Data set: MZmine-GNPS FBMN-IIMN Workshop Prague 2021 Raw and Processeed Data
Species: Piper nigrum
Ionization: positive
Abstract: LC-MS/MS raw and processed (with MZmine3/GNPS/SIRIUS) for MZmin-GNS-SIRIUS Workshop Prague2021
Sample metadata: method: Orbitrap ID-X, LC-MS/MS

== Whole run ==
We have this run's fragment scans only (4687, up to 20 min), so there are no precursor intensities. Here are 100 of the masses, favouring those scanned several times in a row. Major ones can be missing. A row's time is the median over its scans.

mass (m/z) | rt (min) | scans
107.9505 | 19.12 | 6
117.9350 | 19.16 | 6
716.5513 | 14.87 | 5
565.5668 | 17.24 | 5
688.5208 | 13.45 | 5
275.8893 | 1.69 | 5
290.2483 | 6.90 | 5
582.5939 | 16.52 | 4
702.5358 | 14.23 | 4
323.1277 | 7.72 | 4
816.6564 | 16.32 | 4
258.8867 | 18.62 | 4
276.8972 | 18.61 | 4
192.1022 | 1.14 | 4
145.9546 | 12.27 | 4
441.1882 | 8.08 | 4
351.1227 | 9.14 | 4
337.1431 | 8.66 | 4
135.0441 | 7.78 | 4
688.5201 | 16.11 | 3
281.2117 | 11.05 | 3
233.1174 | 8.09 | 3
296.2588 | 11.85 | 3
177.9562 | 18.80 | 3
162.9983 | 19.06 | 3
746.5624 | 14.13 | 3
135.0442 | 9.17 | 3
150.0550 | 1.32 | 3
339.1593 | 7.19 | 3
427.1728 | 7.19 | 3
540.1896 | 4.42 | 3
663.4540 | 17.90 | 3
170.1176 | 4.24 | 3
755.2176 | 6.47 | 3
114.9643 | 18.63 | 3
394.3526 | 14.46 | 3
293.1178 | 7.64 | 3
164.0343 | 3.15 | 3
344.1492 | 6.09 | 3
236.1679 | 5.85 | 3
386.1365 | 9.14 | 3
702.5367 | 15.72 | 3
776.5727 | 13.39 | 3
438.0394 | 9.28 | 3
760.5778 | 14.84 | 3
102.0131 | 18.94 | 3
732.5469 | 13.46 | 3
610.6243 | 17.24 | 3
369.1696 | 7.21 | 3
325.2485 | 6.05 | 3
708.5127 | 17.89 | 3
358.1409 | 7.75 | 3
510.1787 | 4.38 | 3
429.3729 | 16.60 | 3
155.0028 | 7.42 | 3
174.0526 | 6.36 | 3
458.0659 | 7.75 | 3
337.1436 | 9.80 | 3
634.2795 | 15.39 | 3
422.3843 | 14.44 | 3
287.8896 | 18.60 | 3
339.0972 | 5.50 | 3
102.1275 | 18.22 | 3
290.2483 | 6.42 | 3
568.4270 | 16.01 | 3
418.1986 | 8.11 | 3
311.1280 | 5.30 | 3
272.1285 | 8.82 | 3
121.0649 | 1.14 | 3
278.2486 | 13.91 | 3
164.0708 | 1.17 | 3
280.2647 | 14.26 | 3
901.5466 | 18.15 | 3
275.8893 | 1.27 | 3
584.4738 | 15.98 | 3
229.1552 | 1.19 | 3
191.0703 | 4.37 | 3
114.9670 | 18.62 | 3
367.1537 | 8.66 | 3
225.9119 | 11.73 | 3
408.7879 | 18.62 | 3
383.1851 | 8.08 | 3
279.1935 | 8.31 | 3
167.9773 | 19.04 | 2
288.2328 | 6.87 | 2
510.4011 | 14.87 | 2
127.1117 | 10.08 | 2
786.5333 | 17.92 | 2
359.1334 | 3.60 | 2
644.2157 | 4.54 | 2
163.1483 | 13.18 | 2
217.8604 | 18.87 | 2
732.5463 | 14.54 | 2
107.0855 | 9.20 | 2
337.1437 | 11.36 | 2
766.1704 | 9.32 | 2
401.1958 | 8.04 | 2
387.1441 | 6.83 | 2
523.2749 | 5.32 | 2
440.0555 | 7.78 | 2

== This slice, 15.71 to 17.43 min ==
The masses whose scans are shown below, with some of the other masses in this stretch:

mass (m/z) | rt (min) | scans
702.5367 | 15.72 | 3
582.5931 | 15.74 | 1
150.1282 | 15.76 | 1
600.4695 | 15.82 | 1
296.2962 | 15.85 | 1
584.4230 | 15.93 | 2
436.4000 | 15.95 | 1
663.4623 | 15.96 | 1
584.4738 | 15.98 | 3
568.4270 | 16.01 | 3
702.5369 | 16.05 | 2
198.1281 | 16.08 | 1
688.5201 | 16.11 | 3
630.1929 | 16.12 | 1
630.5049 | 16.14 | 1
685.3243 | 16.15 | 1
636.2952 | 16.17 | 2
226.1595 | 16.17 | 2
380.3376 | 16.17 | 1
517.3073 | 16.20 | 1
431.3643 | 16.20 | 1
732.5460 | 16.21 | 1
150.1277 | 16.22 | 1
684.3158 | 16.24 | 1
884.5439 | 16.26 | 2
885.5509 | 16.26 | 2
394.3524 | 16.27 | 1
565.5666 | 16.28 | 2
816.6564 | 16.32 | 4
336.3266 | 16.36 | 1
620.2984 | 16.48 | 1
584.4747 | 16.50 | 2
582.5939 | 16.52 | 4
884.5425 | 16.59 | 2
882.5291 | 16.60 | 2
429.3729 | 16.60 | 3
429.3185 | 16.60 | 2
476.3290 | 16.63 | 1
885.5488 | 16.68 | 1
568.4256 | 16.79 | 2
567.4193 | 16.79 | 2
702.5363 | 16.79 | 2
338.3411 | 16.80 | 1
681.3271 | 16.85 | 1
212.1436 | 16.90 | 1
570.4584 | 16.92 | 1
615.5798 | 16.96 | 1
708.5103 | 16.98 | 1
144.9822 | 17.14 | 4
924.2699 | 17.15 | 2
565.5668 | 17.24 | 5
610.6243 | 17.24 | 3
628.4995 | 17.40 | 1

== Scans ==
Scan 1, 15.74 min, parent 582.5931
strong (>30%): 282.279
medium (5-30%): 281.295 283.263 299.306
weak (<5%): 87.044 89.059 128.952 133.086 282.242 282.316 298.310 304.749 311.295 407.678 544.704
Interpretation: Likely formula C36H72N2O2 ([M+NH4]+, ion C36H76N3O2+). (p = 0.73).
Structure candidates for C36H72N2O2 [M+NH4]+, most likely first: N-[2-(hexadecanoylamino)ethyl]octadecanamide, CCCCCCCCCCCCCCCCCC(=O)NCCNC(=O)CCCCCCCCCCCCCCC, p=0.37; something else, p=0.63
Peak formulas, by exact mass: 299.306 = C18H39N2O+; 283.263 = C18H35O2+; 282.279 = C18H36NO+; 281.295 = C18H37N2+

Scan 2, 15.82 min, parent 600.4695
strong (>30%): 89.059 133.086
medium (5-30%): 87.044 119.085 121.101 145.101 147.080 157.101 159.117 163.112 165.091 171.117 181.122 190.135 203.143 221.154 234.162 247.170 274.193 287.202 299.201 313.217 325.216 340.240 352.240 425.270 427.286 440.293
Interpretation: Likely Polidocanol, CCCCCCCCCCCCOCCOCCOCCOCCOCCOCCOCCOCCOCCO or a close isomer (C30H62O10, [M+NH4]+). (p = 0.82).
Structure candidates for C30H62O10 [M+NH4]+, most likely first: Polidocanol, CCCCCCCCCCCCOCCOCCOCCOCCOCCOCCOCCOCCOCCO, p=0.38; something else, p=0.62
Peak formulas, by exact mass: 325.216 = C22H29O2+; 203.143 = C14H19O+; 181.122 = C11H17O2+; 171.117 = C13H15+; 165.091 = C10H13O2+; 163.112 = C11H15O+; 159.117 = C12H15+; 157.101 = C12H13+; 147.080 = C10H11O+; 145.101 = C11H13+; 133.086 = C6H13O3+; 121.101 = C9H13+; 119.085 = C9H11+; 89.059 = C4H9O2+; 87.044 = C4H7O2+

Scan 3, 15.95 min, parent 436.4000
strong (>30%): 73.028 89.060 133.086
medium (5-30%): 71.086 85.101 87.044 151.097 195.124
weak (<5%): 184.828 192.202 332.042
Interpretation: [M+NH4]+ of C24H50O5; a weak lead is 2-[2-[2-(2-hexadecoxyethoxy)ethoxy]ethoxy]ethanol, CCCCCCCCCCCCCCCCOCCOCCOCCOCCO or something close to it. (p = 0.65).
Peak formulas, by exact mass: 87.044 = C4H7O2+; 85.101 = C6H13+; 73.028 = C3H5O2+; 71.086 = C5H11+

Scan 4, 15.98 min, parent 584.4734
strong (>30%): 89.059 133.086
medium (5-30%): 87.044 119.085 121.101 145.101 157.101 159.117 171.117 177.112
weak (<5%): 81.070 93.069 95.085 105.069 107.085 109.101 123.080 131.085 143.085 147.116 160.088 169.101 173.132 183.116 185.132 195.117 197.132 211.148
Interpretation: Likely formula C30H62O9 ([M+NH4]+, ion C30H66NO9+). (p = 0.89). Class: Organooxygen compounds. This scan alone may not settle the call.
Structure candidates for C30H62O9 [M+NH4]+, most likely first: CCCCCCCCCCCCCCOCCOCCOCCOCCOCCOCCOCCOCCO, p=0.36; something else, p=0.64
Peak formulas, by exact mass: 197.132 = C15H17+; 177.112 = C8H17O4+; 171.117 = C13H15+; 159.117 = C12H15+; 157.101 = C12H13+; 145.101 = C11H13+; 133.086 = C6H13O3+; 131.085 = C10H11+; 123.080 = C8H11O+; 121.101 = C9H13+; 119.085 = C9H11+; 107.085 = C8H11+; 105.069 = C8H9+; 93.069 = C7H9+; 89.059 = C4H9O2+; 87.044 = C4H7O2+

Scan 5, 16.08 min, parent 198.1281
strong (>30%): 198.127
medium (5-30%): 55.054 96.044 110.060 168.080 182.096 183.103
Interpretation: Ion formula C14H16N+; adduct and structure open. (p = 0.99).
Structure candidates for C14H16N [M]+, most likely first: dimethyl(diphenyl)azanium, C[N+](C)(c1ccccc1)c1ccccc1, p=0.12; something else, p=0.88
Peak formulas, by exact mass: 198.127 = C14H16N+ (precursor); 183.103 = C13H13N+•; 182.096 = C13H12N+; 168.080 = C12H10N+; 55.054 = C4H7+

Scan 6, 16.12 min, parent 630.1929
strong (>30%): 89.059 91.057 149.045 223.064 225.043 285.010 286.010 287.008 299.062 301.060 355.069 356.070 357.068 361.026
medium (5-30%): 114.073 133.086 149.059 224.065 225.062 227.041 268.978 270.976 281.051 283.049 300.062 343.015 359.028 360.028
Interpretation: By mass alone: 133.086 C6H13O3+, 89.059 C4H9O2+. Possible markers: 133.086 (polyethylene glycol unit), 89.059 (polyethylene glycol unit). No confident formula. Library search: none.

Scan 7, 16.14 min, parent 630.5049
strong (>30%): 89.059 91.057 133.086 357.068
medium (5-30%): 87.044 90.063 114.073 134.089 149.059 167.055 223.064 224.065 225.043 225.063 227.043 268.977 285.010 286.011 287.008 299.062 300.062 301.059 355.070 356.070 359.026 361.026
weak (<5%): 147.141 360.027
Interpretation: By mass alone: 133.086 C6H13O3+, 89.059 C4H9O2+, 87.044 C4H7O2+. Possible markers: 133.086 (polyethylene glycol unit), 89.059 (polyethylene glycol unit). No confident formula. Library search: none.

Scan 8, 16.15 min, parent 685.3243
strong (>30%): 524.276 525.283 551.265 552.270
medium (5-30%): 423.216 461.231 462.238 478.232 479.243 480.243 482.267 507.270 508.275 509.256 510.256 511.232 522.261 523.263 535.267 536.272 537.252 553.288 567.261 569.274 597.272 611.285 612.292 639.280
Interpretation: Candidate ion formulas, none certain: C39H49N4O3S2+ 0.31. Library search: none.

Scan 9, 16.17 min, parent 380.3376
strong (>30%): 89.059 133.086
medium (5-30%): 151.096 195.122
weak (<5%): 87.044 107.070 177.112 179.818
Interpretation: Likely 3,6,9,12-Tetraoxatetracosan-1-ol, CCCCCCCCCCCCOCCOCCOCCOCCO or a close isomer (C20H42O5, [M+NH4]+). (p = 0.82). Class: Organooxygen compounds.
Structure candidates for C20H42O5 [M+NH4]+, most likely first: 3,6,9,12-Tetraoxatetracosan-1-ol, CCCCCCCCCCCCOCCOCCOCCOCCO, p=0.34; 2-[2-[2-(2-dodecan-2-yloxyethoxy)ethoxy]ethoxy]ethanol, CCCCCCCCCCC(C)OCCOCCOCCOCCO, p=0.09; 2-[2-[2-(2-dodecan-3-yloxyethoxy)ethoxy]ethoxy]ethanol, CCCCCCCCCC(CC)OCCOCCOCCOCCO, p=0.06; something else, p=0.51
Peak formulas, by exact mass: 195.122 = C8H19O5+; 151.096 = C6H15O4+

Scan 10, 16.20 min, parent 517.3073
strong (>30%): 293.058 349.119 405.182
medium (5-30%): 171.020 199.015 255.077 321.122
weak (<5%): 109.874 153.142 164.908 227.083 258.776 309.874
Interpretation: Candidate ion formulas, none certain: C30H46O5P+ 0.26. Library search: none.

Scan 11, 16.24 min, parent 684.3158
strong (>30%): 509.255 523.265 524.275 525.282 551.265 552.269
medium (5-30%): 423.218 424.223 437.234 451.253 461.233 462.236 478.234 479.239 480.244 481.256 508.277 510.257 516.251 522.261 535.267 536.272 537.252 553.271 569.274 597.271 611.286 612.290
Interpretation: Neutral losses: C6H10O5 to 522.261. Candidate ion formulas, none certain: C32H50N3O11S+ 0.10. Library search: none.

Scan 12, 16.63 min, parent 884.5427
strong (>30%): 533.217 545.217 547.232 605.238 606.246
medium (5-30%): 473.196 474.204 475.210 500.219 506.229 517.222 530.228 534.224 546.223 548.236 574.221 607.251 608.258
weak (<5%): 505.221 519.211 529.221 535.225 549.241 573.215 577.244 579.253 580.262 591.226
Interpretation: Tentative composition C55H71N4O6+. What was isolated is the M+1 isotope of that ion. (p = 0.58)

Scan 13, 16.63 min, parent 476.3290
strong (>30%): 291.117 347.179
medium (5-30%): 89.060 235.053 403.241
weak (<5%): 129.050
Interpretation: Tentative composition C28H47NO3P+. Another ion of the same compound would help confirm this.

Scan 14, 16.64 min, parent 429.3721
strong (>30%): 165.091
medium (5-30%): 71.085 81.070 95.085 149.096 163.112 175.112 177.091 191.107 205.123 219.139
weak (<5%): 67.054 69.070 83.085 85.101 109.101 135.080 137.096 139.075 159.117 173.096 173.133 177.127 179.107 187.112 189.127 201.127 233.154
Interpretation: Likely formula C29H48O2 ([M+H]+, ion C29H49O2+). (p = 0.71). Class: Prenol lipids.
Peak formulas, by exact mass: 205.123 = C13H17O2+; 191.107 = C12H15O2+; 177.091 = C11H13O2+; 175.112 = C12H15O+; 165.091 = C10H13O2+; 163.112 = C11H15O+; 149.096 = C10H13O+; 95.085 = C7H11+; 81.070 = C6H9+; 71.085 = C5H11+

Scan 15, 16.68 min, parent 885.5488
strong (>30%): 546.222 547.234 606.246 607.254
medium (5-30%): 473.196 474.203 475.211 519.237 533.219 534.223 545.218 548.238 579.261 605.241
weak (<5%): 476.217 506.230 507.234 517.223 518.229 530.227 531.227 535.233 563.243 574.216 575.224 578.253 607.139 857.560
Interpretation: Tentative composition C55H73N4O6+. (p = 0.51).
Structure candidates for C55H72N4O6 [M+H]+, most likely first: Pheophytin-b, C=Cc1c(C)c2cc3nc(c4c5[nH]c(cc6nc(cc1[nH]2)C(C=O)=C6CC)c(C)c5C(=O)C4C(=O)OC)C(CCC(=O)OCC=C(C)CCCC(C)CCCC(C)CCCC(C)C)C3C, p=0.16; C=CC1=C(C)C2=NC1=CC1=NC(=CC3=NC4=C(C5=NC(=C2)C(C)C5CCC(=O)OCC=C(C)CCCC(C)CCCC(C)CCCC(C)C)C(O)(C(=O)OC)C(=O)C4=C3C)C(CC)=C1C, p=0.11; something else, p=0.73
Peak formulas, by exact mass: 607.254 = C35H35N4O6+; 606.246 = C35H34N4O6+•; 546.222 = C33H30N4O4+•; 534.223 = C32H30N4O4+•; 533.219 = C34H31NO5+•; 519.237 = C32H31N4O3+

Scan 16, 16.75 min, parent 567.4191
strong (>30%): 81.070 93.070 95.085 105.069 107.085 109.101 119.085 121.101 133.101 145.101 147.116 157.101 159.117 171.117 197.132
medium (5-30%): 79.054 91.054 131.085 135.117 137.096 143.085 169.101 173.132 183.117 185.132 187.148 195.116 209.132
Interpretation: Likely formula C40H54O2 ([M+H]+, ion C40H55O2+). (p = 0.85). Class: Prenol lipids.
Peak formulas, by exact mass: 209.132 = C16H17+; 197.132 = C15H17+; 195.116 = C15H15+; 187.148 = C14H19+; 185.132 = C14H17+; 183.117 = C14H15+; 173.132 = C13H17+; 171.117 = C13H15+; 169.101 = C13H13+; 159.117 = C12H15+; 157.101 = C12H13+; 147.116 = C11H15+; 145.101 = C11H13+; 143.085 = C11H11+; 137.096 = C9H13O+; 135.117 = C10H15+; 133.101 = C10H13+; 131.085 = C10H11+; 121.101 = C9H13+; 119.085 = C9H11+; 109.101 = C8H13+; 107.085 = C8H11+; 105.069 = C8H9+; 95.085 = C7H11+; 93.070 = C7H9+; 91.054 = C7H7+; 81.070 = C6H9+; 79.054 = C6H7+

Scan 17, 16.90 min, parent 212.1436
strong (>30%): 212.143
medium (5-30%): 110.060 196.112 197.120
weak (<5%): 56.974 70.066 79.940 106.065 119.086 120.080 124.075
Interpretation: Tentative composition C15H18N+. (p = 0.78).
Peak formulas, by exact mass: 212.143 = C15H18N+ (precursor); 197.120 = C14H15N+•; 196.112 = C14H14N+; 120.080 = C8H10N+; 119.086 = C9H11+; 106.065 = C7H8N+; 70.066 = C4H8N+

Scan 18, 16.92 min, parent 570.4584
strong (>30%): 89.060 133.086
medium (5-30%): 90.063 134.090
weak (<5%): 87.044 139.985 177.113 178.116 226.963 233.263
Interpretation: Tentative composition C29H64NO9+. This spectrum alone may not be enough to confirm it. (p = 0.61).
Peak formulas, by exact mass: 133.086 = C6H13O3+; 89.060 = C4H9O2+; 87.044 = C4H7O2+

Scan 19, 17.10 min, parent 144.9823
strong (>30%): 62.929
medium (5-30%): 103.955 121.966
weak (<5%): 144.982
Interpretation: Likely inorganic or metal-containing ion. (p = 0.80)

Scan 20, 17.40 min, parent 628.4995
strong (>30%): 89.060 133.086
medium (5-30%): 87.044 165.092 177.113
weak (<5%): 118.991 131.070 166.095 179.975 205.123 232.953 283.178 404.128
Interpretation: Tentative composition C32H70NO10+. This spectrum alone may not be enough to confirm it. (p = 0.67).
Structure candidates for C32H66O10 [M+NH4]+, most likely first: CCCCCCCCOCC(C)OCC(C)OCC(C)OCC(C)OCC(C)OCC(C)OCCOCCOCCO (in silico), p=0.13; something else, p=0.87
Peak formulas, by exact mass: 133.086 = C6H13O3+; 89.060 = C4H9O2+; 87.044 = C4H7O2+

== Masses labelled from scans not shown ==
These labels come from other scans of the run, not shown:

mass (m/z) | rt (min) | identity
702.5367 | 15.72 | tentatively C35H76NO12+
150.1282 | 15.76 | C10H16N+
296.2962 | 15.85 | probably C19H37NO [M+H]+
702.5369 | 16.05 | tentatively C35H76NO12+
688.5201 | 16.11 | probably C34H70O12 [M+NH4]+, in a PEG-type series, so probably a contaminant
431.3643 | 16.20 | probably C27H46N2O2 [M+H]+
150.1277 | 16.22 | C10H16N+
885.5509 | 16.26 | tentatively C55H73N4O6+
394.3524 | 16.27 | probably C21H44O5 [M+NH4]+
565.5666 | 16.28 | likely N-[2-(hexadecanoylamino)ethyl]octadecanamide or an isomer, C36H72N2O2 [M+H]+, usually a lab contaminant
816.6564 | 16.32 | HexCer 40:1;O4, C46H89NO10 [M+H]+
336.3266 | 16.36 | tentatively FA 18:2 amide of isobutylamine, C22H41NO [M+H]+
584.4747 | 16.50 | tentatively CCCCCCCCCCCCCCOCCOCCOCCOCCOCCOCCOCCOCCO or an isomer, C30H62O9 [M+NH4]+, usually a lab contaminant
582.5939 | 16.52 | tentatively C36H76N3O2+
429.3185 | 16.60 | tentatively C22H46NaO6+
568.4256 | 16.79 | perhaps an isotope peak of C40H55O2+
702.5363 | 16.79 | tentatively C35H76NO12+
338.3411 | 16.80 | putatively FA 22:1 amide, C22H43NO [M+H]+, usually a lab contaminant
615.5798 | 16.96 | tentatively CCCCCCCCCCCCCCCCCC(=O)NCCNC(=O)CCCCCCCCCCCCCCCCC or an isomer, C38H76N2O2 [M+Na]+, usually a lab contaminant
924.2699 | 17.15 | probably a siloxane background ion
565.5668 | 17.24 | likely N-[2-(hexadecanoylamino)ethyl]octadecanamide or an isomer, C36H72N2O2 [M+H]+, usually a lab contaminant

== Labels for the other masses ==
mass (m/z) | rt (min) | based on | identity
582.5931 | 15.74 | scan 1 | probably C36H72N2O2 [M+NH4]+
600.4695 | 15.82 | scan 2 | likely Polidocanol or an isomer, C30H62O10 [M+NH4]+, usually a lab contaminant
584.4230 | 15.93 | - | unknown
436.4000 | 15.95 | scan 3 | tentatively 2-[2-[2-(2-hexadecoxyethoxy)ethoxy]ethoxy]ethanol or an isomer, C24H50O5 [M+NH4]+, usually a lab contaminant
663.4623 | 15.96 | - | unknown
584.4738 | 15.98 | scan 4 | probably C30H62O9 [M+NH4]+
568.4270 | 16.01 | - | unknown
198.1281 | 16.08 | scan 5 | C14H16N+
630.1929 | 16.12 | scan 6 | unknown
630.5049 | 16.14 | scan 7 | unknown
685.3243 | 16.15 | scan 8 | unknown
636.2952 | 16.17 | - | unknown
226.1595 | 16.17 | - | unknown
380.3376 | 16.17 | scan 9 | likely 3,6,9,12-Tetraoxatetracosan-1-ol or an isomer, C20H42O5 [M+NH4]+, usually a lab contaminant
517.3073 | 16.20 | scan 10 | unknown
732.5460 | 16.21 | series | likely a PEG-type polymer or detergent, one of a series with steps of C2H4O
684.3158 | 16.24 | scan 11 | unknown
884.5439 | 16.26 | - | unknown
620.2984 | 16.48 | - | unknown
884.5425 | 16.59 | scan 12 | perhaps an isotope peak of C55H71N4O6+
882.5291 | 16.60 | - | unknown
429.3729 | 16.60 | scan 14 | probably C29H48O2 [M+H]+
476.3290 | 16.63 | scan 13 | tentatively C28H47NO3P+
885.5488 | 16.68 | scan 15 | tentatively C55H73N4O6+
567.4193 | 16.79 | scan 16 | probably C40H54O2 [M+H]+
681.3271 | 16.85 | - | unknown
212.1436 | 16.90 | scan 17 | tentatively C15H18N+
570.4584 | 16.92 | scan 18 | tentatively C29H64NO9+
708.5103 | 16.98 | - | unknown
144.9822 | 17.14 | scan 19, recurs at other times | probably an inorganic or metal-containing ion (perhaps background, or a peak's tail)
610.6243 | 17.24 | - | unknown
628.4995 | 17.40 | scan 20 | tentatively C32H70NO10+